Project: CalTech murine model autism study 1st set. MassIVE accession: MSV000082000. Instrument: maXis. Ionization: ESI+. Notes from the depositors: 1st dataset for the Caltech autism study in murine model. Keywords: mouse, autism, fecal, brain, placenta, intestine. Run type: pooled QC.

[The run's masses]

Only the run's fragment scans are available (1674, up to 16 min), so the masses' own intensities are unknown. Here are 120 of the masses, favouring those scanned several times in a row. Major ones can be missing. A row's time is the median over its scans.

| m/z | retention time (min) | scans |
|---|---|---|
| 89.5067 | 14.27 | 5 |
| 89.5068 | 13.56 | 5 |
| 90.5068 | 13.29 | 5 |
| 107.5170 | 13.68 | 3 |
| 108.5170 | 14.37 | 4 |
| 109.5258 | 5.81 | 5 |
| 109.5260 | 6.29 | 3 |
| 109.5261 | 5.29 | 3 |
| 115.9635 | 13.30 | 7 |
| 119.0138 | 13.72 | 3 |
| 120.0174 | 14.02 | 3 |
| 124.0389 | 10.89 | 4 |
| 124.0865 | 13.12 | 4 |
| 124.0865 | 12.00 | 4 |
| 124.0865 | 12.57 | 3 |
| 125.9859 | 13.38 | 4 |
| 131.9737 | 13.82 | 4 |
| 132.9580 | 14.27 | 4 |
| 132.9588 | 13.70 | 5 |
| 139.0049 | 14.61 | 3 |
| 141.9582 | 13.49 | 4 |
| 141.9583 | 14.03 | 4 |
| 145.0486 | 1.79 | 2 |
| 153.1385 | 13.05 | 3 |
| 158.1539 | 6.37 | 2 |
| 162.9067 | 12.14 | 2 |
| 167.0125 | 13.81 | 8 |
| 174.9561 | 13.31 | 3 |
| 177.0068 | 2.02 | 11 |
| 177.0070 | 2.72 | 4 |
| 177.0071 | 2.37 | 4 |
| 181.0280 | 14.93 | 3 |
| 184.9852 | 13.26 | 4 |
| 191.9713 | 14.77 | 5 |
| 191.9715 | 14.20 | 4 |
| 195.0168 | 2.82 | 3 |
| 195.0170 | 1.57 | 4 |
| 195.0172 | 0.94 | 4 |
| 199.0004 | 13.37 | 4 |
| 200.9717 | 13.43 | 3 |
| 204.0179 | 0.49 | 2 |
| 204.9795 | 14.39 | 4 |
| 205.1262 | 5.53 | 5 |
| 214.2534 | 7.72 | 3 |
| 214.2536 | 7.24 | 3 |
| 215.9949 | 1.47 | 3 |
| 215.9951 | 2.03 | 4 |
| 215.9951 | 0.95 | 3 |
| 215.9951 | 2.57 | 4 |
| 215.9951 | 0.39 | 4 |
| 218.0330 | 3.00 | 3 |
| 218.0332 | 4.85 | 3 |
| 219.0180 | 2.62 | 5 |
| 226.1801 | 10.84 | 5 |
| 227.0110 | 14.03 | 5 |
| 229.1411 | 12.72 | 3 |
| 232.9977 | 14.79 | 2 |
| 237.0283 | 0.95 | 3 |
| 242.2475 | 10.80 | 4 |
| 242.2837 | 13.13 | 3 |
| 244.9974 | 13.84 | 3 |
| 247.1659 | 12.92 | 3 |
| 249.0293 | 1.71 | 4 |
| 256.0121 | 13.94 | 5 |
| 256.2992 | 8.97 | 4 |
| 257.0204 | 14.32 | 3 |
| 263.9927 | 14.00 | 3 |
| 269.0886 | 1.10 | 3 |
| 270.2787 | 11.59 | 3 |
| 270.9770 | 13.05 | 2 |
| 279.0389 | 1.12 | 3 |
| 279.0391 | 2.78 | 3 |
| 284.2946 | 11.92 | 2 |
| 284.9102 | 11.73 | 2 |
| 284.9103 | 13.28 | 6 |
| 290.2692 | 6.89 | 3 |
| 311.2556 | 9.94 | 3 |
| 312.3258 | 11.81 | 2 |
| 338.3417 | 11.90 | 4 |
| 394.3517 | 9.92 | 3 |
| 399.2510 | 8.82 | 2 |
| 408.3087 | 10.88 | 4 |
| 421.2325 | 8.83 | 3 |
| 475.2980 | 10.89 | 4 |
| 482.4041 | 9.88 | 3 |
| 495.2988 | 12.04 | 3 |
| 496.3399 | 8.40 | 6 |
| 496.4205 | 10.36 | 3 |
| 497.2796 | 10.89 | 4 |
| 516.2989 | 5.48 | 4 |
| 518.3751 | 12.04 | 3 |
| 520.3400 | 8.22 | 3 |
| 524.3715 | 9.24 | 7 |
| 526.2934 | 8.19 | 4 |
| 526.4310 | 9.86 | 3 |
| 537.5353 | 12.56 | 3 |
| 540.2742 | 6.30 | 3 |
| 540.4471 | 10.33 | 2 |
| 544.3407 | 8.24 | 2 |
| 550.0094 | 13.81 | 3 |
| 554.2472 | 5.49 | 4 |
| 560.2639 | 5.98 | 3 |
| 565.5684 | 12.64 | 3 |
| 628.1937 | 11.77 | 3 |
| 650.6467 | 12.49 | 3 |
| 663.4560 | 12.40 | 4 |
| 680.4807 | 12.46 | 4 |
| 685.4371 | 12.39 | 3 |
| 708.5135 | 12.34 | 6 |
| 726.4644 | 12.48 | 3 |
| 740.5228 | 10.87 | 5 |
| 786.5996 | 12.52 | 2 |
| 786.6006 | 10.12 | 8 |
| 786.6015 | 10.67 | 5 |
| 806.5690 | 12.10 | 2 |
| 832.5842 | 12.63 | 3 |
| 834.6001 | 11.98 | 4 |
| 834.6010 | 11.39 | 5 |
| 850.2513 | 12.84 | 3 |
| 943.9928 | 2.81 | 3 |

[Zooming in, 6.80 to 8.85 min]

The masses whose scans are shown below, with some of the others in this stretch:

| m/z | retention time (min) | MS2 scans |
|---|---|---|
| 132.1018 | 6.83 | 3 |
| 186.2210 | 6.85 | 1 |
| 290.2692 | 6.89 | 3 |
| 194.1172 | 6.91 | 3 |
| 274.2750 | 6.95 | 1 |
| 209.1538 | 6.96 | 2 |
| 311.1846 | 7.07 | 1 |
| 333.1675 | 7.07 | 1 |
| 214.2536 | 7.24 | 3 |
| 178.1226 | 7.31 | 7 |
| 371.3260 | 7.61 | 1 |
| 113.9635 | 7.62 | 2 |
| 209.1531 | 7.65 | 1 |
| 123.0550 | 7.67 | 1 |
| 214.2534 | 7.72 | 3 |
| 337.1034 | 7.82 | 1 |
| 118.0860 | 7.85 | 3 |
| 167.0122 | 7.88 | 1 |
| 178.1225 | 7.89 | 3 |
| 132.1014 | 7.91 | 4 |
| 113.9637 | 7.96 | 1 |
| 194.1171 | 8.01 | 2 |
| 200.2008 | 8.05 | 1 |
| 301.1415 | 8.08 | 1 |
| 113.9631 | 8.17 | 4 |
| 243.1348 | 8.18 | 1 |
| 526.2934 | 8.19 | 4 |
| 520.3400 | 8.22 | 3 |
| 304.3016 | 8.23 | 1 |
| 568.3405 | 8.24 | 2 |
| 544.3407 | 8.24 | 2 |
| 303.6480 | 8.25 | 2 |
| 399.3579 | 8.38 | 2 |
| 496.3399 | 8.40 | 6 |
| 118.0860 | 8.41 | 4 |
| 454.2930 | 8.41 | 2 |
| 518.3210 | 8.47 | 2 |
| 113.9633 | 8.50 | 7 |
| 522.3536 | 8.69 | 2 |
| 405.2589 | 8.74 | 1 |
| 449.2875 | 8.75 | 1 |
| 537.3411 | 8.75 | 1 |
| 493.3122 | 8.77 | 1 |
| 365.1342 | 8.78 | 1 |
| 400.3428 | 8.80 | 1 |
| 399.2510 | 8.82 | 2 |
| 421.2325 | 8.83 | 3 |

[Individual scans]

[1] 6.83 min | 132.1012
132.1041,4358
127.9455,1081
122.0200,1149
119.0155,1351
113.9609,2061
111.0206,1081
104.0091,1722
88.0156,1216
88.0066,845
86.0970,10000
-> Likely formula C6H13NO2 ([M+H]+, ion C6H14NO2+). A better scan would help confirm this. (p = 0.81).
Assigned peaks:
- m/z 86.0970 C5H12N+ loss of CH2O2
Chance of each structure for C6H13NO2 [M+H]+:
- Isoleucine, CCC(C)C(N)C(=O)O (0.21)
- Leucine, CC(C)CC(N)C(=O)O (0.04)
- not listed (0.75)

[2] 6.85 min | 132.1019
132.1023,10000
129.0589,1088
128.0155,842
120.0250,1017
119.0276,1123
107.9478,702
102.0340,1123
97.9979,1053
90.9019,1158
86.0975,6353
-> Composition C6H14NO2+; not identified further.

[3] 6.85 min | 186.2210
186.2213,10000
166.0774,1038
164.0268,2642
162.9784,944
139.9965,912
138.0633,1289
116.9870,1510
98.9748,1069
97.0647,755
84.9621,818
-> Tentative composition C12H28N+.

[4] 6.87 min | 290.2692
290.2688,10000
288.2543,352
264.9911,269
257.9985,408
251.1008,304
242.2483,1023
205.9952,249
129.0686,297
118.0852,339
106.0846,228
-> Tentative composition C16H36NO3+.

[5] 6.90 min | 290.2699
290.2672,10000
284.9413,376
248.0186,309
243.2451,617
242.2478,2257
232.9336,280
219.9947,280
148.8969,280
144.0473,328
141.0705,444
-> Tentative composition C16H36NO3+. A better scan would help confirm this.

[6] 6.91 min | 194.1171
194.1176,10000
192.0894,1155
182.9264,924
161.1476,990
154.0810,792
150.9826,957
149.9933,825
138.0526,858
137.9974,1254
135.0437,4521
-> Tentative composition C11H16NO2+.

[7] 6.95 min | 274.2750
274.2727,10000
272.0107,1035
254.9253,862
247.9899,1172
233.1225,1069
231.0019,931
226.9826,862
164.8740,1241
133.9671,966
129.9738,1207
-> Tentative composition C16H36NO2+. A better scan would help confirm this.

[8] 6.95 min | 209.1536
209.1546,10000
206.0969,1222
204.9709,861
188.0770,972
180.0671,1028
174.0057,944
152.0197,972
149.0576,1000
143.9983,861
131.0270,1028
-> Tentative composition C13H21O2+. This spectrum alone may not be enough to confirm it.

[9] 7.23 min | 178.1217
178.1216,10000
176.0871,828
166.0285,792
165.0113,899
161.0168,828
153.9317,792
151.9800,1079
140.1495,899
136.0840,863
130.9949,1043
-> Tentative composition C11H16NO+. A better scan would help confirm this.

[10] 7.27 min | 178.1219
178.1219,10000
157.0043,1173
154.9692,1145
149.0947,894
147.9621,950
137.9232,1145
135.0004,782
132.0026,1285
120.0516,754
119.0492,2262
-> Tentative composition C11H16NO+.

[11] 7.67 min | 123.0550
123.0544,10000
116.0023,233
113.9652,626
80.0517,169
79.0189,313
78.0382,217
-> Likely formula C6H6N2O ([M+H]+, ion C6H7N2O+).

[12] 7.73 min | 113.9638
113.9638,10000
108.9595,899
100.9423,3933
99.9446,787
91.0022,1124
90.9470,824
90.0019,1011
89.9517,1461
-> Reads as inorganic or metal-containing ion. (p = 0.80)

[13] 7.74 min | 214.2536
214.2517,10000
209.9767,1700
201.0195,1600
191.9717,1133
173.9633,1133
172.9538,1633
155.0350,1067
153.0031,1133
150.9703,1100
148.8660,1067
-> Composition C14H32N+; not identified further. A better scan would help confirm this. Some main peaks are unassigned, so the spectrum may be mixed.

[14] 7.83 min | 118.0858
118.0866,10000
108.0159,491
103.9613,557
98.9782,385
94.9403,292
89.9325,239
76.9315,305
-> Tentative composition C5H12NO2+.

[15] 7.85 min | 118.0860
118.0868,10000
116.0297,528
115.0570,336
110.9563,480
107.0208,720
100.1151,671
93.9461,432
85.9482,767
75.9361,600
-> Tentative composition C5H12NO2+.

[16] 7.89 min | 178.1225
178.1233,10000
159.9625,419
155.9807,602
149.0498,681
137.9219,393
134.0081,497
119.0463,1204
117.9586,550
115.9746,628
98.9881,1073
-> Tentative composition C11H16NO+.

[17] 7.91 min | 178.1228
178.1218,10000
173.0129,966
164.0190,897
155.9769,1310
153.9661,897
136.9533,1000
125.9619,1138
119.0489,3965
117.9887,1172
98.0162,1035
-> Tentative composition C11H16NO+.

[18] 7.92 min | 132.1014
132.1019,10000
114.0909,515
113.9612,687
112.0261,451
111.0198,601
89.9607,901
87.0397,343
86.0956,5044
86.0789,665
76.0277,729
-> [M+H]+ of C6H13NO2; a weak lead is Leucine, CC(C)CC(N)C(=O)O or something close to it. (p = 0.52). Class: Carboxylic acids and derivatives. A better scan would help confirm this.
Assigned peaks:
- m/z 86.0956 C5H12N+ loss of CH2O2
- m/z 114.0909 C6H12NO+ loss of H2O
- m/z 132.1019 precursor

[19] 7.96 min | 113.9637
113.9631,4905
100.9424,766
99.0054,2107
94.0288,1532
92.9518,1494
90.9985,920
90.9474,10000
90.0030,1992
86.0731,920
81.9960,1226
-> Reads as inorganic or metal-containing ion. (p = 0.80)

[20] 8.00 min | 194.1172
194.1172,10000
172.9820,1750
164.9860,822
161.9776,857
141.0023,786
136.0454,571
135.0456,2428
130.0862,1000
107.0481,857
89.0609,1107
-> Likely formula C11H15NO2 ([M+H]+, ion C11H16NO2+).

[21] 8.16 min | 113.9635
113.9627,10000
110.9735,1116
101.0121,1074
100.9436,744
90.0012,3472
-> Reads as iron adduct ion (FeC2H4NO+). A better scan would help confirm this. (p = 0.93)

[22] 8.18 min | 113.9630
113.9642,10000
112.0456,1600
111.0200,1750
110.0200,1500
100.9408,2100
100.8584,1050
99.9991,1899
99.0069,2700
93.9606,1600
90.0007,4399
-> Reads as iron adduct ion (FeC2H4NO+). A better scan would help confirm this. (p = 0.93)

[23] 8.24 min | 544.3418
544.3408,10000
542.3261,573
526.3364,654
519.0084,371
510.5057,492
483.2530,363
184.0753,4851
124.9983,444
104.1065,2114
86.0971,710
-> Tentatively the lipid LPC 20:4 (C28H50NO7P, [M+H]+). (p = 0.58).
Assigned peaks:
- m/z 86.0971 C5H12N+
- m/z 104.1065 C5H14NO+
- m/z 124.9983 C2H6O4P+
- m/z 184.0753 C12H10NO+
- m/z 544.3408 precursor

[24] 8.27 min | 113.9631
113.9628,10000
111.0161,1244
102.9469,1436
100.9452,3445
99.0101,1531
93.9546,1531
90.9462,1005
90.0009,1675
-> Reads as iron adduct ion (FeC2H4NO+). (p = 0.97)

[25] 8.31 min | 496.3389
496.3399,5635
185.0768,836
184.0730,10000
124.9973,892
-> Composition C24H51NO7P+; not identified further. A better scan would help confirm this. (p = 0.97).
Assigned peaks:
- m/z 184.0730 C5H15NO4P+
- m/z 496.3399 precursor

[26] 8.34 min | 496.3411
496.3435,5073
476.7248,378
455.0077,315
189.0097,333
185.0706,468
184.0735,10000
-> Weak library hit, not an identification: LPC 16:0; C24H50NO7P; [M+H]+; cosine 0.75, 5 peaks. Ranked ion formulas (unconfirmed): C24H51NO7P+ 0.43.

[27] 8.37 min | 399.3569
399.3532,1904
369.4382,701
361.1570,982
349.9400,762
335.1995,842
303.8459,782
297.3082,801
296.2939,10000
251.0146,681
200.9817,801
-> Likely formula C23H46N2O3 ([M+H]+, ion C23H47N2O3+). (p = 0.89).
Assigned peaks:
- m/z 296.2939 C19H38NO+
- m/z 399.3532 precursor
Chance of each structure for C23H46N2O3 [M+H]+:
- pendecamaine, CCCCCCCCCCCCCCCC(=O)NCCC[N+](C)(C)CC(=O)[O-] (0.49)
- not listed (0.51)

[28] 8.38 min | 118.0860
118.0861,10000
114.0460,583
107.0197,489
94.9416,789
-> Composition C5H12NO2+; not identified further.

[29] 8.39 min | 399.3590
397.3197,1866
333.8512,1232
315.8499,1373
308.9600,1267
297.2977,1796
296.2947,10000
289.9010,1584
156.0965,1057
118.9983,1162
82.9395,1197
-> Tentative composition C23H47N2O3+. Some main peaks are unassigned, so the spectrum may be mixed.

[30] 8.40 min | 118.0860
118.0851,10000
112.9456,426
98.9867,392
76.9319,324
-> Composition C5H12NO2+; not identified further.

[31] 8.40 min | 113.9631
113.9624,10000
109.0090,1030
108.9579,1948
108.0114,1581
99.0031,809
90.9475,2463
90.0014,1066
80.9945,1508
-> Reads as iron adduct ion (FeC2H4NO+). A better scan would help confirm this. (p = 0.89)

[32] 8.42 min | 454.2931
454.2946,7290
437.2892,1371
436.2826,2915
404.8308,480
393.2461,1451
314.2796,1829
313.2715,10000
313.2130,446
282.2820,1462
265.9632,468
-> Tentatively the lipid LPE 16:0 (C21H44NO7P, [M+H]+). A better scan would help confirm this. (p = 0.69).
Assigned peaks:
- m/z 313.2130 C14H34O5P+
- m/z 313.2715 C19H37O3+
- m/z 436.2826 C21H43NO6P+ loss of H2O
- m/z 454.2946 precursor

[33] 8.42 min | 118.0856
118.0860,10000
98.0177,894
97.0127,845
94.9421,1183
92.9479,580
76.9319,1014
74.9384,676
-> Tentative composition C5H12NO2+. A better scan would help confirm this.

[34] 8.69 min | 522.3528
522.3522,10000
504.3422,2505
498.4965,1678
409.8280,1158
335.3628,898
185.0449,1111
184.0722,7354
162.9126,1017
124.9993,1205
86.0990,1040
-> Tentative composition C26H53NO7P+.

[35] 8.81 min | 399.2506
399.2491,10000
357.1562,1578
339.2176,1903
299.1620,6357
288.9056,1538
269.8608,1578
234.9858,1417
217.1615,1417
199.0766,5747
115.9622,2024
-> Tentatively Tri(butoxyethyl)phosphate, CCCCOCCOP(=O)(OCCOCCCC)OCCOCCCC (C18H39O7P, [M+H]+). Some main peaks are unassigned, so the spectrum may be mixed.

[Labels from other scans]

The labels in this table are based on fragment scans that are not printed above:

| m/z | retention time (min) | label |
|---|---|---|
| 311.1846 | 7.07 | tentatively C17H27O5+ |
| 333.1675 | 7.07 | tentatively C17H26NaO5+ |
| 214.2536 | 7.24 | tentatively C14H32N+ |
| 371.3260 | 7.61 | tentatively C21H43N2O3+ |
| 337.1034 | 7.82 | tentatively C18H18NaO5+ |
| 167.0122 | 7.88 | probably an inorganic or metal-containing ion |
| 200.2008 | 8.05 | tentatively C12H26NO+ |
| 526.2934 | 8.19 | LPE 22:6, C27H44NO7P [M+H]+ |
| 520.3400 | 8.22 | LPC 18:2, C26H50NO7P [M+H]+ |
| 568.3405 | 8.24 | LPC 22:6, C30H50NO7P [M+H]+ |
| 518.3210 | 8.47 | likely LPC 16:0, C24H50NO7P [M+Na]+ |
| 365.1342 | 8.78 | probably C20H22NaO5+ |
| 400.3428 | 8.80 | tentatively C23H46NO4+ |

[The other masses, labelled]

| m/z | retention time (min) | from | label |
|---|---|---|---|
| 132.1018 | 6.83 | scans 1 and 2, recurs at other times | probably C6H13NO2 [M+H]+ (perhaps background, or a peak's tail) |
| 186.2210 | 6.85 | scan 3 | tentatively C12H28N+ |
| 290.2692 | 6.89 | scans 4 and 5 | tentatively C16H36NO3+ |
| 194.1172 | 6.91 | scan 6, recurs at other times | tentatively C11H16NO2+ (perhaps background, or a peak's tail) |
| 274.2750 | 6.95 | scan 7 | tentatively C16H36NO2+ |
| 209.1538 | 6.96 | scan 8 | tentatively C13H21O2+ |
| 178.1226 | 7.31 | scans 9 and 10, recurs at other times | tentatively C11H16NO+ (perhaps background, or a peak's tail) |
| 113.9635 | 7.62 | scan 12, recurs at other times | probably an inorganic or metal-containing ion (perhaps background, or a peak's tail) |
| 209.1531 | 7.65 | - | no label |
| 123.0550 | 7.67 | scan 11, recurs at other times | probably C6H6N2O [M+H]+ (perhaps background, or a peak's tail) |
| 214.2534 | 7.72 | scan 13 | probably C14H32N+ (the spectrum may be mixed) |
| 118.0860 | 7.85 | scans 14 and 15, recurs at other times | tentatively C5H12NO2+ (perhaps background, or a peak's tail) |
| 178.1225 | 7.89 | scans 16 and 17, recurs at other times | tentatively C11H16NO+ (perhaps background, or a peak's tail) |
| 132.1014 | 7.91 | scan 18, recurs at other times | tentatively Leucine or an isomer, C6H13NO2 [M+H]+ (perhaps background, or a peak's tail) |
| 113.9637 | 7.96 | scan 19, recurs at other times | probably an inorganic or metal-containing ion (perhaps background, or a peak's tail) |
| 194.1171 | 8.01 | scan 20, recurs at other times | probably C11H15NO2 [M+H]+ (perhaps background, or a peak's tail) |
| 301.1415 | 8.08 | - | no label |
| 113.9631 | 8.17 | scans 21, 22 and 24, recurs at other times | probably an iron adduct ion (perhaps background, or a peak's tail) |
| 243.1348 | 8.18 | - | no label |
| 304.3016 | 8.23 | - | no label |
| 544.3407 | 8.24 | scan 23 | tentatively LPC 20:4, C28H50NO7P [M+H]+ |
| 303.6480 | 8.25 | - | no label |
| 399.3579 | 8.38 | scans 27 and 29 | probably C23H46N2O3 [M+H]+ |
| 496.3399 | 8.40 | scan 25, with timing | probably [M+H]+ of the molecule that gives 518.3210 (likely LPC 16:0) |
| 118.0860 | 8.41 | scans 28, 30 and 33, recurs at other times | probably C5H12NO2+ (perhaps background, or a peak's tail) |
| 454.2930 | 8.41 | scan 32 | tentatively LPE 16:0, C21H44NO7P [M+H]+ |
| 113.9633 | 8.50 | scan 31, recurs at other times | probably an iron adduct ion (perhaps background, or a peak's tail) |
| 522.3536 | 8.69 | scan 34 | tentatively C26H53NO7P+ |
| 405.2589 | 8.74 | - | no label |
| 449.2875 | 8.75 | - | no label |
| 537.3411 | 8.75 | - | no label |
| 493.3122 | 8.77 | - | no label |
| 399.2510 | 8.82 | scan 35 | tentatively Tri(butoxyethyl)phosphate, C18H39O7P [M+H]+ (the spectrum may be mixed), usually a lab contaminant |
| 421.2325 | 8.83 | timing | probably [M+Na]+ of the molecule that gives 399.2510 (tentatively Tri(butoxyethyl)phosphate), usually a lab contaminant |

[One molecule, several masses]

- At 8.47 min, 2 masses probably come from one molecule, likely LPC 16:0 (C24H50NO7P): 518.3210 [M+Na]+ and 496.3399 [M+H]+.
- At 8.82 min, 2 masses probably come from one molecule, tentatively Tri(butoxyethyl)phosphate (C18H39O7P), usually a lab contaminant: 399.2510 [M+H]+ and 421.2325 [M+Na]+.